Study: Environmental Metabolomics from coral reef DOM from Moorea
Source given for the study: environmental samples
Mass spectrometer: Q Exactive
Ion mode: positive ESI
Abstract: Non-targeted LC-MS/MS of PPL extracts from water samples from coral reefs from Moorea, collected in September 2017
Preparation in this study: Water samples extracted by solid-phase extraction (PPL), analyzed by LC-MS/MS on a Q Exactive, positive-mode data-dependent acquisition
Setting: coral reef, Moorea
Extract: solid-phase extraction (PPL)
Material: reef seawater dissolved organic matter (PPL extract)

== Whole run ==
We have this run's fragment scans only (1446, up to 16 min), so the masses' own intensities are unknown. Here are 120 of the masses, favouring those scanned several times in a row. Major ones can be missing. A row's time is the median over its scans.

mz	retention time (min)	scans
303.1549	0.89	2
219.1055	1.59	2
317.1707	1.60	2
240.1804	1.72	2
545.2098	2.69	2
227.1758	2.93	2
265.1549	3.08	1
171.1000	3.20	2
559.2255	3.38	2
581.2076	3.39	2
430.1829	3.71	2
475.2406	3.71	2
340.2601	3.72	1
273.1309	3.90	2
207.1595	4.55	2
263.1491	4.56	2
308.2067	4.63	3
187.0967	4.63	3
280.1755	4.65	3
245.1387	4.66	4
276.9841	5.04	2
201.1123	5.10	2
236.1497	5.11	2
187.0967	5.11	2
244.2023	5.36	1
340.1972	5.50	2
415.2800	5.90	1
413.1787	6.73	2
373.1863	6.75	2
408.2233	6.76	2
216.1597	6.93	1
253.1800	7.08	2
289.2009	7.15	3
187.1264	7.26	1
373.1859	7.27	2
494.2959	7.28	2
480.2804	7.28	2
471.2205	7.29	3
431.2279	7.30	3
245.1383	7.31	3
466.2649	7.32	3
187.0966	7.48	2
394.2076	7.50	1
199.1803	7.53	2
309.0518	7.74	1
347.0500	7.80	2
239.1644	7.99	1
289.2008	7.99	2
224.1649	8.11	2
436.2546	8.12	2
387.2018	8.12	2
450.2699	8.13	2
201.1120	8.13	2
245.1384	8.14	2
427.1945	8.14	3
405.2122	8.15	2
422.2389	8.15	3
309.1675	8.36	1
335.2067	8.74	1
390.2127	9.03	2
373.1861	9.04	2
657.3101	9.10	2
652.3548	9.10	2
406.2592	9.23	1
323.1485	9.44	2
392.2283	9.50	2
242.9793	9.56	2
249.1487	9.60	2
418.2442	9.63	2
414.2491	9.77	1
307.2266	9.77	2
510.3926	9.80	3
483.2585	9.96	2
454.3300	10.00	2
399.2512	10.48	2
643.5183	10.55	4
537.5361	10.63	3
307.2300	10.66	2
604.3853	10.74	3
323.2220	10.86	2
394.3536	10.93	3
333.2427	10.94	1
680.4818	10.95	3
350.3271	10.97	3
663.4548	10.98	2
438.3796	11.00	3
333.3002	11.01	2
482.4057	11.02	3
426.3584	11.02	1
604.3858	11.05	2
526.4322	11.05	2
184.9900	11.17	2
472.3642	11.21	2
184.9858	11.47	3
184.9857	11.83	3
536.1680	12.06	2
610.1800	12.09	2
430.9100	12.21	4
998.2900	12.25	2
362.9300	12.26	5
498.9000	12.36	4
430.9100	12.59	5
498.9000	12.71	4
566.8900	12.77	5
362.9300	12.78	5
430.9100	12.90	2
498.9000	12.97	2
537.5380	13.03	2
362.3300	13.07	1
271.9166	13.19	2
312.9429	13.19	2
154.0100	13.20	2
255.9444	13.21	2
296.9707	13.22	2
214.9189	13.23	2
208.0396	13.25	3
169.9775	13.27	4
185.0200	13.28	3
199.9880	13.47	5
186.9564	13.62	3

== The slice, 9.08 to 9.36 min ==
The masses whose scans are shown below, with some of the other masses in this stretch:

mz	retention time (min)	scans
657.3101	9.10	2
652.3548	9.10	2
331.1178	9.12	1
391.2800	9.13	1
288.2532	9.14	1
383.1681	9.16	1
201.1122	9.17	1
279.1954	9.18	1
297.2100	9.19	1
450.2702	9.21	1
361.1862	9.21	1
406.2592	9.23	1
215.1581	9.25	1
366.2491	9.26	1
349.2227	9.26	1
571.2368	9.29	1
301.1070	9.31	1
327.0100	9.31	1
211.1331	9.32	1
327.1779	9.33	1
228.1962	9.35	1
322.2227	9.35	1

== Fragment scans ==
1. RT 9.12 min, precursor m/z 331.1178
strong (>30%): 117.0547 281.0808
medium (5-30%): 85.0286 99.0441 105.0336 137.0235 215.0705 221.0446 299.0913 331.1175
C18H19O6+; most likely C18H18O6 as [M+H]+. No structure assigned. Confidence 0.99. Class: Benzene and substituted derivatives.
Assigned peaks:
  331.1175 = C18H19O6+ precursor
  299.0913 = C17H15O5+
  281.0808 = C17H13O4+
  221.0446 = C11H9O5+
  215.0705 = C13H11O3+
  137.0235 = C7H5O3+
  117.0547 = C5H9O3+
  105.0336 = C7H5O+
  99.0441 = C5H7O2+
  85.0286 = C4H5O2+

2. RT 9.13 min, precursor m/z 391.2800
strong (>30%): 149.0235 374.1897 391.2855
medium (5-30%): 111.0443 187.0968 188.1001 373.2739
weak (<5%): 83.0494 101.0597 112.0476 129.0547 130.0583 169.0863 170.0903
Fragments with one fitting formula: 129.0547 C6H9O3+, 111.0443 C6H7O2+, 101.0597 C5H9O2+, 83.0494 C5H7O+.

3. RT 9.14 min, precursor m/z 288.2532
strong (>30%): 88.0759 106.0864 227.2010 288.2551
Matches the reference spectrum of Lauryl diethanolamide. Formula C16H33NO3, ion [M+H]+, structure CCCCCCCCCCCC(=O)N(CCO)CCO. The spectrum does not place double bonds or branches. Class: Lipids and lipid-like molecules / Fatty Acyls.
Assigned peaks:
  288.2551 = C16H34NO3+ precursor
  227.2010 = C14H27O2+
  106.0864 = C4H12NO2+
  88.0759 = C4H10NO+

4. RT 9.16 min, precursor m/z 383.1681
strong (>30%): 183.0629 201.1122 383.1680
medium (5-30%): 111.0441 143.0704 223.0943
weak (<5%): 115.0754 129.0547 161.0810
C17H28NaO8+; most likely C17H28O8 as [M+Na]+. No structure assigned. Confidence 0.99.
Assigned peaks:
  383.1680 = C17H28NaO8+ precursor
  223.0943 = C10H16NaO4+
  201.1122 = C10H17O4+
  183.0629 = C7H12NaO4+
  161.0810 = C7H13O4+
  143.0704 = C7H11O3+
  129.0547 = C6H9O3+
  115.0754 = C6H11O2+
  111.0441 = C6H7O2+

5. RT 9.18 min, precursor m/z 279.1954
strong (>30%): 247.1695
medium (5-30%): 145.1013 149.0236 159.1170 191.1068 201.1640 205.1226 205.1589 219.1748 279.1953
Ion formula C17H27O3+; adduct and structure open. Confidence 1.00.
Assigned peaks:
  279.1953 = C17H27O3+ precursor
  247.1695 = C16H23O2+
  219.1748 = C15H23O+
  205.1589 = C14H21O+
  205.1226 = C13H17O2+
  201.1640 = C15H21+
  191.1068 = C12H15O2+
  159.1170 = C12H15+
  145.1013 = C11H13+

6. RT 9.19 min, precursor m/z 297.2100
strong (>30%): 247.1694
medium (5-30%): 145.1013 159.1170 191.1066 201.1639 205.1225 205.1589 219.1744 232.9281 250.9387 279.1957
Not annotated.

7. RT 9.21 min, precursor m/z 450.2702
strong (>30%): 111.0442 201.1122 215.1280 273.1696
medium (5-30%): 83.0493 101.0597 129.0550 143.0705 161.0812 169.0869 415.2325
C21H40NO9+; most likely C21H36O9 as [M+NH4]+. No structure assigned. Confidence 0.99.
Assigned peaks:
  415.2325 = C21H35O8+
  273.1696 = C14H25O5+
  215.1280 = C11H19O4+
  201.1122 = C10H17O4+
  169.0869 = C9H13O3+
  161.0812 = C7H13O4+
  143.0705 = C7H11O3+
  129.0550 = C6H9O3+
  111.0442 = C6H7O2+
  101.0597 = C5H9O2+
  83.0493 = C5H7O+

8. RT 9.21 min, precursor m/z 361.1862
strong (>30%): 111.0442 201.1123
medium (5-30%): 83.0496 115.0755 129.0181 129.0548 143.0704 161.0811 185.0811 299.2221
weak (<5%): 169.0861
Comes out with scan 4, and the two masses fit one molecule, C17H28O8, as [M+Na]+ there and [M+H]+ here. So this ion is probably C17H29O8+.
Assigned peaks:
  201.1123 = C10H17O4+
  185.0811 = C9H13O4+
  169.0861 = C9H13O3+
  161.0811 = C7H13O4+
  143.0704 = C7H11O3+
  129.0548 = C6H9O3+
  129.0181 = C5H5O4+
  115.0755 = C6H11O2+
  111.0442 = C6H7O2+
  83.0496 = C5H7O+

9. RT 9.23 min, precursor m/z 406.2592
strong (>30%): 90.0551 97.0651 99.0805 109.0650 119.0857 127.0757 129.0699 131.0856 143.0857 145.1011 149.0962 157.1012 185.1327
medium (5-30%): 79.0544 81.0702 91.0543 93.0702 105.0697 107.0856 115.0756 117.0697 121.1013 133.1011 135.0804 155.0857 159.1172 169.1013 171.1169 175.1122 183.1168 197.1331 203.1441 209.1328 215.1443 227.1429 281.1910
Ion formula C23H36NO5+; adduct and structure open. Confidence 1.00.
Assigned peaks:
  281.1910 = C20H25O+
  227.1429 = C16H19O+
  209.1328 = C16H17+
  203.1441 = C14H19O+
  197.1331 = C15H17+
  185.1327 = C14H17+
  183.1168 = C14H15+
  175.1122 = C12H15O+
  171.1169 = C13H15+
  169.1013 = C13H13+
  159.1172 = C12H15+
  157.1012 = C12H13+
  155.0857 = C12H11+
  149.0962 = C10H13O+
  145.1011 = C11H13+
  143.0857 = C11H11+
  135.0804 = C9H11O+
  133.1011 = C10H13+
  131.0856 = C10H11+
  129.0699 = C10H9+
  127.0757 = C7H11O2+
  121.1013 = C9H13+
  119.0857 = C9H11+
  117.0697 = C9H9+
  115.0756 = C6H11O2+
  109.0650 = C7H9O+
  107.0856 = C8H11+
  105.0697 = C8H9+
  99.0805 = C6H11O+
  97.0651 = C6H9O+
  93.0702 = C7H9+
  91.0543 = C7H7+
  90.0551 = C3H8NO2+
  81.0702 = C6H9+
  79.0544 = C6H7+

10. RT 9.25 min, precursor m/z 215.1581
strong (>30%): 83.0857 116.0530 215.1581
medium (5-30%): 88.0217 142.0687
C11H23N2S+; most likely C11H22N2S as [M+H]+. No structure assigned. Confidence 0.95.
Assigned peaks:
  215.1581 = C11H23N2S+ precursor
  142.0687 = C7H12NS+
  116.0530 = C5H10NS+
  88.0217 = C3H6NS+
  83.0857 = C6H11+

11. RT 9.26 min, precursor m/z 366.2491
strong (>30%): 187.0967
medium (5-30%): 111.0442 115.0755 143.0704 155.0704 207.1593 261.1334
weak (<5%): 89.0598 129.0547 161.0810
C17H36NO7+; most likely C17H32O7 as [M+NH4]+. No structure assigned. Confidence 0.99.
Chance of each structure for C17H32O7 [M+NH4]+:
  CCCCOCCOCCOCCOC(=O)CCCCC(=O)OC (in silico), p=0.15
  other, p=0.85
Assigned peaks:
  207.1593 = C10H23O4+
  187.0967 = C9H15O4+
  161.0810 = C7H13O4+
  155.0704 = C8H11O3+
  143.0704 = C7H11O3+
  129.0547 = C6H9O3+
  115.0755 = C6H11O2+
  111.0442 = C6H7O2+
  89.0598 = C4H9O2+

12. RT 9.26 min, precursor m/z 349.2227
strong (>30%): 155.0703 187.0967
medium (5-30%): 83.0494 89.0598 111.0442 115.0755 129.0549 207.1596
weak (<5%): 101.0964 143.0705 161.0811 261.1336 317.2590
Appears at about the same time as scan 11, and the two masses fit one molecule, C17H32O7, as [M+NH4]+ there and [M+H]+ here. That would make the ion C17H33O7+.
Assigned peaks:
  261.1336 = C12H21O6+
  207.1596 = C10H23O4+
  187.0967 = C9H15O4+
  161.0811 = C7H13O4+
  155.0703 = C8H11O3+
  143.0705 = C7H11O3+
  129.0549 = C6H9O3+
  115.0755 = C6H11O2+
  111.0442 = C6H7O2+
  101.0964 = C6H13O+
  89.0598 = C4H9O2+
  83.0494 = C5H7O+

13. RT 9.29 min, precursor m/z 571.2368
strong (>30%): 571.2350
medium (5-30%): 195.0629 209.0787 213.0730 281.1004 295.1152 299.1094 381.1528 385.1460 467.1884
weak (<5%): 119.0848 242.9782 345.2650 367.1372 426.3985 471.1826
C25H40NaO13+; most likely C25H40O13 as [M+Na]+. No structure assigned. Confidence 0.99. Class: Carboxylic acids and derivatives.
Chance of each structure for C25H40O13 [M+Na]+:
  COC(=O)CC(C)OC(=O)CC(C)OC(=O)CC(C)OC(=O)CC(C)OC(=O)CC(C)OC(=O)CC(C)O (in silico), p=0.18
  CCC(O)C(=O)OC(CC)C(=O)OC(CC)C(=O)OC(CC)C(=O)OC(CC)C(=O)OC(CC)C(=O)OC, p=0.04
  other, p=0.78
Assigned peaks:
  571.2350 = C25H40NaO13+ precursor
  471.1826 = C20H32NaO11+
  467.1884 = C21H32NaO10+
  385.1460 = C16H26NaO9+
  381.1528 = C17H26NaO8+
  367.1372 = C16H24NaO8+
  345.2650 = C19H37O5+
  299.1094 = C12H20NaO7+
  295.1152 = C13H20NaO6+
  281.1004 = C12H18NaO6+
  213.0730 = C8H14NaO5+
  209.0787 = C9H14NaO4+
  195.0629 = C8H12NaO4+
  119.0848 = C9H11+

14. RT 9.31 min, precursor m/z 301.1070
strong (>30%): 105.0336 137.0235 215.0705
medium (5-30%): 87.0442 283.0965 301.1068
Tentatively 4-(4-benzoyl-3-hydroxyphenoxy)butanoic acid, O=C(O)CCCOc1ccc(C(=O)c2ccccc2)c(O)c1 (C17H16O5, [M+H]+). Confidence 0.52.
Chance of each structure for C17H16O5 [M+H]+:
  4-(4-benzoyl-3-hydroxyphenoxy)butanoic acid, O=C(O)CCCOc1ccc(C(=O)c2ccccc2)c(O)c1, p=0.52
  1-(4-benzoyl-3-hydroxyphenoxy)ethyl acetate, CC(=O)OC(C)Oc1ccc(C(=O)c2ccccc2)c(O)c1, p=0.05
  other, p=0.43
Assigned peaks:
  301.1068 = C17H17O5+ precursor
  283.0965 = C17H15O4+
  215.0705 = C13H11O3+
  137.0235 = C7H5O3+
  105.0336 = C7H5O+
  87.0442 = C4H7O2+

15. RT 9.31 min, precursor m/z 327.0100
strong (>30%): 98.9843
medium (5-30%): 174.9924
Ion formula probably C9H19Cl3O4P+. Confidence 0.80.
Chance of each structure for C9H18Cl3O4P [M+H]+:
  Tris(2-chloropropyl) phosphate, CC(Cl)COP(=O)(OCC(C)Cl)OCC(C)Cl, p=0.39
  Tris(1-chloro-2-propyl)phosphate, CC(CCl)OP(=O)(OC(C)CCl)OC(C)CCl, p=0.17
  bis(1-chloropropan-2-yl) 2-chloropropyl phosphate, CC(Cl)COP(=O)(OC(C)CCl)OC(C)CCl, p=0.06
  1-chloropropan-2-yl bis(2-chloropropyl) phosphate, CC(Cl)COP(=O)(OCC(C)Cl)OC(C)CCl, p=0.04
  Tris(3-chloropropyl) phosphate, O=P(OCCCCl)(OCCCCl)OCCCCl, p=0.04
  other, p=0.30

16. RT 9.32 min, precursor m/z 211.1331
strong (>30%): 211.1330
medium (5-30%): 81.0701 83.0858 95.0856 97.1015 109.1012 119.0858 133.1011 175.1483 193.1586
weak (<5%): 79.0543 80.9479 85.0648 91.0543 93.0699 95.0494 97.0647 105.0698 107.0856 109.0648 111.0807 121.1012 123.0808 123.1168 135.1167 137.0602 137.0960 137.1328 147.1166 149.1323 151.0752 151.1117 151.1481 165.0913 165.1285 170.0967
Ion formula C12H19O3+; adduct and structure open. Confidence 1.00.
Assigned peaks:
  211.1330 = C12H19O3+ precursor
  165.1285 = C11H17O+
  165.0913 = C10H13O2+
  151.1117 = C10H15O+
  151.0752 = C9H11O2+
  149.1323 = C11H17+
  147.1166 = C11H15+
  137.1328 = C10H17+
  137.0960 = C9H13O+
  137.0602 = C8H9O2+
  135.1167 = C10H15+
  133.1011 = C10H13+
  123.1168 = C9H15+
  123.0808 = C8H11O+
  121.1012 = C9H13+
  119.0858 = C9H11+
  111.0807 = C7H11O+
  109.1012 = C8H13+
  109.0648 = C7H9O+
  107.0856 = C8H11+
  105.0698 = C8H9+
  97.1015 = C7H13+
  97.0647 = C6H9O+
  95.0856 = C7H11+
  95.0494 = C6H7O+
  93.0699 = C7H9+
  91.0543 = C7H7+
  85.0648 = C5H9O+
  83.0858 = C6H11+
  81.0701 = C6H9+
  79.0543 = C6H7+

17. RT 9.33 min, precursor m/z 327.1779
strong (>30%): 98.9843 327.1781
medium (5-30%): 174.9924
[M+Na]+ of C15H28O6; a weak lead is 6-oxo-6-[2-(2-pentoxyethoxy)ethoxy]hexanoic acid, CCCCCOCCOCCOC(=O)CCCCC(=O)O or something close to it. Another ion of the same compound would help confirm this. Confidence 0.52.

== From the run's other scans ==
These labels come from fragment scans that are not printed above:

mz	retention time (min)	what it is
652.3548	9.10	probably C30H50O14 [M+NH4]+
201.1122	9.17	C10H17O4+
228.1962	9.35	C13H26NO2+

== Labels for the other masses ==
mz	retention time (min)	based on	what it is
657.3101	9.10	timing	probably [M+Na]+ of the molecule that gives 652.3548 (C30H50O14)
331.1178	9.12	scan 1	probably C18H18O6 [M+H]+
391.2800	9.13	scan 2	unknown
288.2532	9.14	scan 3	putatively Lauryl diethanolamide or an isomer, C16H33NO3 [M+H]+, usually a lab contaminant
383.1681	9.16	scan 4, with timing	probably [M+Na]+ of the molecule that gives 361.1862 (C17H28O8)
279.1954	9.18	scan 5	C17H27O3+
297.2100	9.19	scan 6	unknown
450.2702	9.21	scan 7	probably C21H36O9 [M+NH4]+
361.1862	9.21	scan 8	probably C17H28O8 [M+H]+
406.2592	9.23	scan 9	C23H36NO5+
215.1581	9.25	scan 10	probably C11H22N2S [M+H]+
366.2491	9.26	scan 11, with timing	probably [M+NH4]+ of the molecule that gives 349.2227 (C17H32O7)
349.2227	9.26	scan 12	probably C17H32O7 [M+H]+
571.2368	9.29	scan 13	probably C25H40O13 [M+Na]+
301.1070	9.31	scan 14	tentatively 4-(4-benzoyl-3-hydroxyphenoxy)butanoic acid, C17H16O5 [M+H]+
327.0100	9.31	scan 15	tentatively C9H19Cl3O4P+
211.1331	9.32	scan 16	C12H19O3+
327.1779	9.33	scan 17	tentatively 6-oxo-6-[2-(2-pentoxyethoxy)ethoxy]hexanoic acid or an isomer, C15H28O6 [M+Na]+, usually a lab contaminant
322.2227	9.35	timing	probably [M+NH4]+ of the molecule that gives 327.1779 (C15H28O6), usually a lab contaminant

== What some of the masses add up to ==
- At 9.10 min, 2 masses probably come from one molecule, C30H50O14: 652.3548 [M+NH4]+ and 657.3101 [M+Na]+.
- At 9.21 min, 2 masses probably come from one molecule, C17H28O8: 361.1862 [M+H]+ and 383.1681 [M+Na]+.
- At 9.26 min, 2 masses probably come from one molecule, C17H32O7: 349.2227 [M+H]+ and 366.2491 [M+NH4]+.
- At 9.33 min, 2 masses probably come from one molecule, tentatively 6-oxo-6-[2-(2-pentoxyethoxy)ethoxy]hexanoic acid or an isomer (C15H28O6), usually a lab contaminant: 327.1779 [M+Na]+ and 322.2227 [M+NH4]+.